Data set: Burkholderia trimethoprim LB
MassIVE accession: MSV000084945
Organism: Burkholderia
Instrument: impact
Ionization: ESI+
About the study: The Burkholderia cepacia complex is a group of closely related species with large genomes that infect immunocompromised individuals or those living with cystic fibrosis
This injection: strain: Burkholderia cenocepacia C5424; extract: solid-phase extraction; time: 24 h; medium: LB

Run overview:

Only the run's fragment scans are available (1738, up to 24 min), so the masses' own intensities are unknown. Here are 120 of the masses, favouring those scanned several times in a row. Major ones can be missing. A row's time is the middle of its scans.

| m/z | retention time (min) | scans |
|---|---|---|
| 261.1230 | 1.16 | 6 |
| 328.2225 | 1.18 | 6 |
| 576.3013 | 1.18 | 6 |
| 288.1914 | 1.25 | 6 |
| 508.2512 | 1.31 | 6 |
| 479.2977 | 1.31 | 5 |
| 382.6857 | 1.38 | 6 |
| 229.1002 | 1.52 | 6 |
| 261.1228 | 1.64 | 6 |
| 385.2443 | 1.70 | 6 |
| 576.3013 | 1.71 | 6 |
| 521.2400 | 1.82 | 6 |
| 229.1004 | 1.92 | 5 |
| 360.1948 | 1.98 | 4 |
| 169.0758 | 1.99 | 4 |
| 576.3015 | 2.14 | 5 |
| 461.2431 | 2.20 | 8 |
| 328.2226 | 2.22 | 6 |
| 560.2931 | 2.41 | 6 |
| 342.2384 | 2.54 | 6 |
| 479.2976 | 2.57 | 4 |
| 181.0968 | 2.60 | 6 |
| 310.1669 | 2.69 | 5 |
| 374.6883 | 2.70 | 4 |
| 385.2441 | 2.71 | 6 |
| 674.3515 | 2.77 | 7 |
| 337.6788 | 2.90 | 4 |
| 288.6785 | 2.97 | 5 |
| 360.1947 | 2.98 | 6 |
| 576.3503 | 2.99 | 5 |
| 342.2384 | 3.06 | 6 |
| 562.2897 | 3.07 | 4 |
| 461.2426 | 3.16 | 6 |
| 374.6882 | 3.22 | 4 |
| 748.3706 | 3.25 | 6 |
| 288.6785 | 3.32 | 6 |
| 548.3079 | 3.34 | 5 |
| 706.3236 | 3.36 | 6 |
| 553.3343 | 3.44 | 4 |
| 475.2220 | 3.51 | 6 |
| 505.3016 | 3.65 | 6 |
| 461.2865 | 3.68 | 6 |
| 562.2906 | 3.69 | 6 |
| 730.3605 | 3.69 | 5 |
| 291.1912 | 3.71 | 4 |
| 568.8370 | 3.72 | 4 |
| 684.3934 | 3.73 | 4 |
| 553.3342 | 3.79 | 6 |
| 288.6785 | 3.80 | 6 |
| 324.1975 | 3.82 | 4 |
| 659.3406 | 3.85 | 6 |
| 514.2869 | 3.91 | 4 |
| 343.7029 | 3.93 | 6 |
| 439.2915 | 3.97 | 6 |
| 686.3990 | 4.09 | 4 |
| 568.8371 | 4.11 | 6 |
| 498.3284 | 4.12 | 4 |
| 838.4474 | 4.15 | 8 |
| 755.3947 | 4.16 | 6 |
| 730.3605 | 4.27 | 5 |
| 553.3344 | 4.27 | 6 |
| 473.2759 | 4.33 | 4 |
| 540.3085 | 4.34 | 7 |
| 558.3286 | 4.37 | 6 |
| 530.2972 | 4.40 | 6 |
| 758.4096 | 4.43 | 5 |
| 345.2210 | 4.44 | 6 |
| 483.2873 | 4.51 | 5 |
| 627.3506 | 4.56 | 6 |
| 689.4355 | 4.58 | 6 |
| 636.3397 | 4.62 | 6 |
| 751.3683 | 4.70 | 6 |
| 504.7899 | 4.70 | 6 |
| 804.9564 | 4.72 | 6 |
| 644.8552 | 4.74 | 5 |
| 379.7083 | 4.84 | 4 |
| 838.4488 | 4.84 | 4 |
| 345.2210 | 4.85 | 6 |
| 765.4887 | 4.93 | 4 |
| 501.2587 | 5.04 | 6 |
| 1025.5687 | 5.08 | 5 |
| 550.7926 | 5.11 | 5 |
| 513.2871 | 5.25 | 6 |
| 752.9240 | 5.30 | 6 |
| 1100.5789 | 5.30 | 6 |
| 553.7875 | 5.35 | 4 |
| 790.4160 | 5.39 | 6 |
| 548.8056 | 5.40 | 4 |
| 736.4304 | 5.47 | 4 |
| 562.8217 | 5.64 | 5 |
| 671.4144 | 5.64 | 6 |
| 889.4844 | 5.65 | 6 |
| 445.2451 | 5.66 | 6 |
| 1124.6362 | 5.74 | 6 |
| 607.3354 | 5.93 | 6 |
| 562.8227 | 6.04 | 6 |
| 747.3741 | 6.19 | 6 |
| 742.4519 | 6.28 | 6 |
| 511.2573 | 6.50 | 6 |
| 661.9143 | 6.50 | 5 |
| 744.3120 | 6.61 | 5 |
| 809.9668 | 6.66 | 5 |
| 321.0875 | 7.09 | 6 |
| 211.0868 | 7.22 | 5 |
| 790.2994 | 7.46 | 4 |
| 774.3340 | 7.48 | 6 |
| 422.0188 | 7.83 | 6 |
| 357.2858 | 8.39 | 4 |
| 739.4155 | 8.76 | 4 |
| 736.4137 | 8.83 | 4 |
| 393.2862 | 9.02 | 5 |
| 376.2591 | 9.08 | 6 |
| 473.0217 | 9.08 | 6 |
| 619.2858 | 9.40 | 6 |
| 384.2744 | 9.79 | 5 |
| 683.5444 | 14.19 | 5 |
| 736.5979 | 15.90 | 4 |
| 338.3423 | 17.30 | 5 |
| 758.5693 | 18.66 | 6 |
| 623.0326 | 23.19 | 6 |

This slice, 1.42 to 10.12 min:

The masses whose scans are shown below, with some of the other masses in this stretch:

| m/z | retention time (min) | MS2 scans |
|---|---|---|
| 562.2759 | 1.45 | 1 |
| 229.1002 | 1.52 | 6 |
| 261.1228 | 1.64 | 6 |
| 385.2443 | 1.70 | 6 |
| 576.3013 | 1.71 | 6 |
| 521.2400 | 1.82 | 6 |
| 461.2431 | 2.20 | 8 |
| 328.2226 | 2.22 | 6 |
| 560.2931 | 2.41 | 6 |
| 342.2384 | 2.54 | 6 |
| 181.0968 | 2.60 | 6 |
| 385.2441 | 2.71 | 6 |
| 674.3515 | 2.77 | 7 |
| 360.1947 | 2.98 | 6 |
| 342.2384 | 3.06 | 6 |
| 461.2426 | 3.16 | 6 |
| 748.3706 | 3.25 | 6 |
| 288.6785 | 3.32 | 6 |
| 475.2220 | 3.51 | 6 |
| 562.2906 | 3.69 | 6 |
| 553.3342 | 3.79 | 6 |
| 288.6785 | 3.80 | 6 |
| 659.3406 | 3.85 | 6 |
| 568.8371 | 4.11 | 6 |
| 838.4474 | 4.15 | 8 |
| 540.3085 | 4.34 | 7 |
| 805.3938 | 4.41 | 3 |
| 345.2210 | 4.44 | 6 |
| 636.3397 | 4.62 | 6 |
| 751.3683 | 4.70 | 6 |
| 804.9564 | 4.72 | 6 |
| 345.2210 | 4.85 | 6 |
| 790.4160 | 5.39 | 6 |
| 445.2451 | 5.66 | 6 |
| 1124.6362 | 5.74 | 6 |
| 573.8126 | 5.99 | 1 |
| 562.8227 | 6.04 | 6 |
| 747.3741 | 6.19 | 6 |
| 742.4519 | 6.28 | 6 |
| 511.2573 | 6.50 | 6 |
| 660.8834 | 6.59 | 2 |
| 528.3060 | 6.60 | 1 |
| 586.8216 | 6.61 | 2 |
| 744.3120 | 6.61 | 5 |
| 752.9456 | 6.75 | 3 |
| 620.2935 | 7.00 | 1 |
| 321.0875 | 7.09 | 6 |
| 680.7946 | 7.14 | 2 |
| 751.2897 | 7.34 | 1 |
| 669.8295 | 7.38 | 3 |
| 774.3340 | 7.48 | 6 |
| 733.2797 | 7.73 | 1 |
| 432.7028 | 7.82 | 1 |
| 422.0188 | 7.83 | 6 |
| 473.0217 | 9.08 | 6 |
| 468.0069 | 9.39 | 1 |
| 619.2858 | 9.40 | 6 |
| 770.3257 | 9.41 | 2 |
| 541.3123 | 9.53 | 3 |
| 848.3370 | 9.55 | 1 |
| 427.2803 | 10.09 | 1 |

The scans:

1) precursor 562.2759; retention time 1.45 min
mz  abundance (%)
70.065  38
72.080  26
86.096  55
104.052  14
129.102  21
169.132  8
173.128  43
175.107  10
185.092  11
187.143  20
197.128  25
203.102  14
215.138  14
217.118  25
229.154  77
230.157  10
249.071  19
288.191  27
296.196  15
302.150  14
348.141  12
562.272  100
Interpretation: Ion C23H40N5O11+, likely [M+H]+ of C23H39N5O11; structure open.
Fragment ions:
70.065 = C4H8N+
72.080 = C4H10N+
86.096 = C5H12N+
129.102 = C6H13N2O+
169.132 = C9H17N2O+
173.128 = C8H17N2O2+
175.107 = C7H15N2O3+
185.092 = C8H13N2O3+
187.143 = C9H19N2O2+
197.128 = C10H17N2O2+
203.102 = C8H15N2O4+
215.138 = C10H19N2O3+
217.118 = C9H17N2O4+
288.191 = C13H26N3O4+
296.196 = C15H26N3O3+
302.150 = C16H20N3O3+
562.272 = C23H40N5O11+ precursor

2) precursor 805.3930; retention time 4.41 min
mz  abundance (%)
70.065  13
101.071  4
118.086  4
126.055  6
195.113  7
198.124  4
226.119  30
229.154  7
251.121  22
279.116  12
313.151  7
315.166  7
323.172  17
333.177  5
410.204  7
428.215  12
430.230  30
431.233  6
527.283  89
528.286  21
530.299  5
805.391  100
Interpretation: Ion C37H57N8O10S+, likely [M+H]+ of C37H56N8O10S; structure open.
Fragment ions:
70.065 = C4H8N+
101.071 = C4H9N2O+
118.086 = C5H12NO2+
126.055 = C6H8NO2+
198.124 = C9H16N3O2+
226.119 = C10H16N3O3+
805.391 = C37H57N8O10S+ precursor
Candidates for C37H56N8O10S [M+H]+, with the chance of each:
CSCCC(N)C(=O)NC(Cc1ccccc1)C(=O)N1CCCC1C(=O)N1CCCC1C(=O)NC(CCC(N)=O)C(=O)NC(CO)C(=O)NC(C(=O)O)C(C)C (in silico): 19%
other: 81%

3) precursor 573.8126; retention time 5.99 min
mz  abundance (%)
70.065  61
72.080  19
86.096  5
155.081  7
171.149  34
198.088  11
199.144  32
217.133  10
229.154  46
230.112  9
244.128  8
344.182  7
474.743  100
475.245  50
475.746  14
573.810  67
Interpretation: Fragments with one fitting formula: 86.096 C5H12N+, 72.080 C4H10N+, 70.065 C4H8N+.

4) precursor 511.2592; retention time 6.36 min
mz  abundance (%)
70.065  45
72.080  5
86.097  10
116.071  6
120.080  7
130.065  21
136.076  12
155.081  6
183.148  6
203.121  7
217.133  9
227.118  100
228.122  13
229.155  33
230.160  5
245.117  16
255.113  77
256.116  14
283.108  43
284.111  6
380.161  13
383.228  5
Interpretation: Fragments with one fitting formula: 130.065 C9H8N+, 120.080 C8H10N+, 116.071 C5H10NO2+, 86.097 C5H12N+, 70.065 C4H8N+.

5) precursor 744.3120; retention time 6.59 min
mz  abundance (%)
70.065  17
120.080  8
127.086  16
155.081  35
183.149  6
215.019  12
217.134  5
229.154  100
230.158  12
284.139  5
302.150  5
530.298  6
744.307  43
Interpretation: Fragments with one fitting formula: 120.080 C8H10N+, 70.065 C4H8N+.

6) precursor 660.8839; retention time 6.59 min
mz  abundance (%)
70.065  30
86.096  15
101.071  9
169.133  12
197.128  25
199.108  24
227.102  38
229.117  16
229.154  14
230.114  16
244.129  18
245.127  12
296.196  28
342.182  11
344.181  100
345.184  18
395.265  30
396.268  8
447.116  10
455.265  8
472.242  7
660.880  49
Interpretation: Fragments with one fitting formula: 101.071 C4H9N2O+, 86.096 C5H12N+, 70.065 C4H8N+.

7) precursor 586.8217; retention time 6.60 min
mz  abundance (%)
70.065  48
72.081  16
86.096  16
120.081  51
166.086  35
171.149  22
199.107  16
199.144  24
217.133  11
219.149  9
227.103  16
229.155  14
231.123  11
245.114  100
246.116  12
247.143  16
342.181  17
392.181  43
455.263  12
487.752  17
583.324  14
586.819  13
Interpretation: Fragments with one fitting formula: 120.081 C8H10N+, 86.096 C5H12N+, 72.081 C4H10N+, 70.065 C4H8N+.

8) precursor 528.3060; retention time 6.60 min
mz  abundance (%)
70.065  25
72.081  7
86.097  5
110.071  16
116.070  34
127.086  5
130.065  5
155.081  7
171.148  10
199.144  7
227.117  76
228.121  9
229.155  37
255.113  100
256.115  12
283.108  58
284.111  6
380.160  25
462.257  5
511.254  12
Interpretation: Fragments with one fitting formula: 116.070 C5H10NO2+, 86.097 C5H12N+, 72.081 C4H10N+, 70.065 C4H8N+. Tentative formulas, best first: C29H42N3O6+ 0.08.

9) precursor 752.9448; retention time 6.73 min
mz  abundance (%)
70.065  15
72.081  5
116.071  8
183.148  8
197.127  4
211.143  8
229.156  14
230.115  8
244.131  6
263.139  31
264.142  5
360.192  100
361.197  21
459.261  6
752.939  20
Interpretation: Fragments with one fitting formula: 116.071 C5H10NO2+, 72.081 C4H10N+, 70.065 C4H8N+.

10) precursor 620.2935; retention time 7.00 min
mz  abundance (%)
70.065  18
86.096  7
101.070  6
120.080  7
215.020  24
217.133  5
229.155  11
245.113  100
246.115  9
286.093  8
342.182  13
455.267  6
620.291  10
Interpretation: Fragments with one fitting formula: 120.080 C8H10N+, 101.070 C4H9N2O+, 86.096 C5H12N+, 70.065 C4H8N+.

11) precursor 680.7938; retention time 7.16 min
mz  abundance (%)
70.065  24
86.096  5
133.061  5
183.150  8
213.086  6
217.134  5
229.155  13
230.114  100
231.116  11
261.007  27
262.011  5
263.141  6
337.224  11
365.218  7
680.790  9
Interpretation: Fragments with one fitting formula: 86.096 C5H12N+, 70.065 C4H8N+.

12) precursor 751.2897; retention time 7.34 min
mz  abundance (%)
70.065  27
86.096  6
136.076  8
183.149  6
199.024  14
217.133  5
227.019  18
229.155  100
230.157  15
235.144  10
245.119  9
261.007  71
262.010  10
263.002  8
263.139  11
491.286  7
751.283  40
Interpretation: Fragments with one fitting formula: 136.076 C8H10NO+, 86.096 C5H12N+, 70.065 C4H8N+.

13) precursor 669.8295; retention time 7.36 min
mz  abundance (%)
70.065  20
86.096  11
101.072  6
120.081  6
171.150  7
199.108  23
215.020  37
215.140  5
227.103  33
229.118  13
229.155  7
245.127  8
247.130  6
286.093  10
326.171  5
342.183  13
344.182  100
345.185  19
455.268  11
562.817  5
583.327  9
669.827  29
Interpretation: Fragments with one fitting formula: 120.081 C8H10N+, 101.072 C4H9N2O+, 86.096 C5H12N+, 70.065 C4H8N+.

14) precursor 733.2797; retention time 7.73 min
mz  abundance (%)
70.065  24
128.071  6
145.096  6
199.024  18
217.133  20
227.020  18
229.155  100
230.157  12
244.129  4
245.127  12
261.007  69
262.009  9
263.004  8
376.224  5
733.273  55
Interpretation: Fragments with one fitting formula: 145.096 C6H13N2O2+, 128.071 C6H10NO2+, 70.065 C4H8N+.

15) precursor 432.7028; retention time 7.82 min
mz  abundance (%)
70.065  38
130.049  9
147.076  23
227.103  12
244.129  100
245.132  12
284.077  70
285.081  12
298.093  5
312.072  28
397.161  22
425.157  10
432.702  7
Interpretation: Fragments with one fitting formula: 147.076 C5H11N2O3+, 130.049 C5H8NO3+, 70.065 C4H8N+.

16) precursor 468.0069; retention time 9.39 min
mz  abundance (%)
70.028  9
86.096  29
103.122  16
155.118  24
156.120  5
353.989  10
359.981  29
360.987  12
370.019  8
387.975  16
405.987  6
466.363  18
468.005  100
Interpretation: Fragments with one fitting formula: 155.118 C8H15N2O+, 103.122 C5H15N2+, 86.096 C5H12N+, 70.028 C3H4NO+.

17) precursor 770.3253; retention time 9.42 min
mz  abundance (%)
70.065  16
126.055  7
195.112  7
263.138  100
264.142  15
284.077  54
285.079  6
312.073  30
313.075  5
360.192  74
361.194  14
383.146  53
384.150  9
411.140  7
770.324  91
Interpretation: Fragments with one fitting formula: 126.055 C6H8NO2+, 70.065 C4H8N+.

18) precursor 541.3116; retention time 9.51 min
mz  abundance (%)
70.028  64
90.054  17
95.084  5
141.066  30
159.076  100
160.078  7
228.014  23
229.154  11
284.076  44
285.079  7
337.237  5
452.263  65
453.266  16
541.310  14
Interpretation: Fragments with one fitting formula: 159.076 C6H11N2O3+, 90.054 C3H8NO2+, 70.028 C3H4NO+. Tentative formulas, best first: C27H45N2O9+ 0.31.

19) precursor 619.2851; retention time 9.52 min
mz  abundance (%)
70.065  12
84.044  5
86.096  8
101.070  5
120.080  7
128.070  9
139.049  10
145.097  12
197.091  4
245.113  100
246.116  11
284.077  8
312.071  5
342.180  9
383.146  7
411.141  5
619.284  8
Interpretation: Fragments with one fitting formula: 139.049 C6H7N2O2+, 120.080 C8H10N+, 86.096 C5H12N+, 70.065 C4H8N+.

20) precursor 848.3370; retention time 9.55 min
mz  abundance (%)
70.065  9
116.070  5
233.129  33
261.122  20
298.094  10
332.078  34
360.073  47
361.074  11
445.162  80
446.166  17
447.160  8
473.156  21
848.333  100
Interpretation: Fragments with one fitting formula: 116.070 C5H10NO2+, 70.065 C4H8N+.

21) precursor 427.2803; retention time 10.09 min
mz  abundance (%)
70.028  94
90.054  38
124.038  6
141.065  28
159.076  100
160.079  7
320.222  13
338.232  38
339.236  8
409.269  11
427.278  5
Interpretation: Ion C22H39N2O6+, likely [M+H]+ of C22H38N2O6; structure open.
Fragment ions:
70.028 = C3H4NO+
90.054 = C3H8NO2+
124.038 = C6H6NO2+
141.065 = C6H9N2O2+
159.076 = C6H11N2O3+
320.222 = C19H30NO3+ (loss of C3H9NO3)
338.232 = C19H32NO4+ (loss of C3H7NO2)
409.269 = C22H37N2O5+ (loss of H2O)
427.278 = C22H39N2O6+ precursor

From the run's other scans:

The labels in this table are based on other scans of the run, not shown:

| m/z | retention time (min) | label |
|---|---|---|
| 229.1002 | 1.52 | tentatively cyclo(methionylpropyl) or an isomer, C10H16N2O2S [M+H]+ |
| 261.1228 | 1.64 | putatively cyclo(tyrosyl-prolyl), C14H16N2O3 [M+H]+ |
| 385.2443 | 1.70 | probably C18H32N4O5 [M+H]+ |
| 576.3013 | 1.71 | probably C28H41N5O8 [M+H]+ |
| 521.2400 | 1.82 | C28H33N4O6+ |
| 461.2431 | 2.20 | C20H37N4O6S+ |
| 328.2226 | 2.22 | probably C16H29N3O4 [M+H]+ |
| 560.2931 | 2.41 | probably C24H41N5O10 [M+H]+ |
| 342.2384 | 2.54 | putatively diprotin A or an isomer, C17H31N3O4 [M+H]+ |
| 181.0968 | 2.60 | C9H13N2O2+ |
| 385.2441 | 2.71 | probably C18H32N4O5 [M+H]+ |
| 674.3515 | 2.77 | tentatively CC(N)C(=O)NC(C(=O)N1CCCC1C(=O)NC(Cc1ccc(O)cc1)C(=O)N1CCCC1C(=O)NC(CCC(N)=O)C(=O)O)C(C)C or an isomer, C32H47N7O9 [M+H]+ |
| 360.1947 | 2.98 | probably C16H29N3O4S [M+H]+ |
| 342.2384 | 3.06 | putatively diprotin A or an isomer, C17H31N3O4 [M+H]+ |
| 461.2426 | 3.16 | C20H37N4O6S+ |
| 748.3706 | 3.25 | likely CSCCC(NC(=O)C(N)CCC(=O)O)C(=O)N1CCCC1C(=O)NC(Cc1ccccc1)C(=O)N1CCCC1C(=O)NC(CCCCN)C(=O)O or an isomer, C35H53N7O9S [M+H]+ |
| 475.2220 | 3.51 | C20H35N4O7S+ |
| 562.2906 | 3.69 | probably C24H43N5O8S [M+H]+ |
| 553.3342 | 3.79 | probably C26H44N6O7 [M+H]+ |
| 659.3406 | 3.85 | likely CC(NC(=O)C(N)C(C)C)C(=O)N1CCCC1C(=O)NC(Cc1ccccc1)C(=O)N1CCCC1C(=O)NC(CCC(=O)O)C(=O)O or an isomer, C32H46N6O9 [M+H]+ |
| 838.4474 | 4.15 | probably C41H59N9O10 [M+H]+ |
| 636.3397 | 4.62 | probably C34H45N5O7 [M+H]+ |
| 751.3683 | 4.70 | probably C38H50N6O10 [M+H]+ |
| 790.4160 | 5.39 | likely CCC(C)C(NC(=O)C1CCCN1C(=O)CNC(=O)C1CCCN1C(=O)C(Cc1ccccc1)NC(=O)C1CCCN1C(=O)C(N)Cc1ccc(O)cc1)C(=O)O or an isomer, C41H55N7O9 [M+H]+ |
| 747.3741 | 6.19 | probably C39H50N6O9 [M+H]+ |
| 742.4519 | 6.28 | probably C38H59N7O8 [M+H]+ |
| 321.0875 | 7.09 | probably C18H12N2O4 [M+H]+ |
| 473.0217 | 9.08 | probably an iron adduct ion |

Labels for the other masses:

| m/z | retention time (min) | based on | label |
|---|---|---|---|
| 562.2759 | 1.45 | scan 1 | probably C23H39N5O11 [M+H]+ |
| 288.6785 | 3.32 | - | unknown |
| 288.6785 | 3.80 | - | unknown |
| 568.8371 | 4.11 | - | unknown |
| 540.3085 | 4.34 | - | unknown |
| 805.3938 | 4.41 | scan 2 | probably C37H56N8O10S [M+H]+ |
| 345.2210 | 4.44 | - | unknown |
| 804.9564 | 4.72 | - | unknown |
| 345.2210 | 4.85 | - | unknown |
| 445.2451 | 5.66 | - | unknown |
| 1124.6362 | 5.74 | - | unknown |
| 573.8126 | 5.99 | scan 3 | unknown |
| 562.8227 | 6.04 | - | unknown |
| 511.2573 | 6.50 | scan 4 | unknown |
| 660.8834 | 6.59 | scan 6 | unknown |
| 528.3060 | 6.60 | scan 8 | unknown |
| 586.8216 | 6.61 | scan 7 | unknown |
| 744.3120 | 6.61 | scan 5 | unknown |
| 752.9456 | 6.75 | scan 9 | unknown |
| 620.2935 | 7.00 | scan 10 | unknown |
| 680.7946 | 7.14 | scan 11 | unknown |
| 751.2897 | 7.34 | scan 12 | unknown |
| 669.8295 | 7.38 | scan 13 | unknown |
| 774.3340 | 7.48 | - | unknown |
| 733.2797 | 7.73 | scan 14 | unknown |
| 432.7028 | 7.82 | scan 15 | unknown |
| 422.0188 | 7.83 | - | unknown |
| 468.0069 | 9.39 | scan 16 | unknown |
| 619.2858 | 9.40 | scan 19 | unknown |
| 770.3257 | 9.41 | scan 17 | unknown |
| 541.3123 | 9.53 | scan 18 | unknown |
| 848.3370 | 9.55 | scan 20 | unknown |
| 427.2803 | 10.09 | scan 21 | probably C22H38N2O6 [M+H]+ |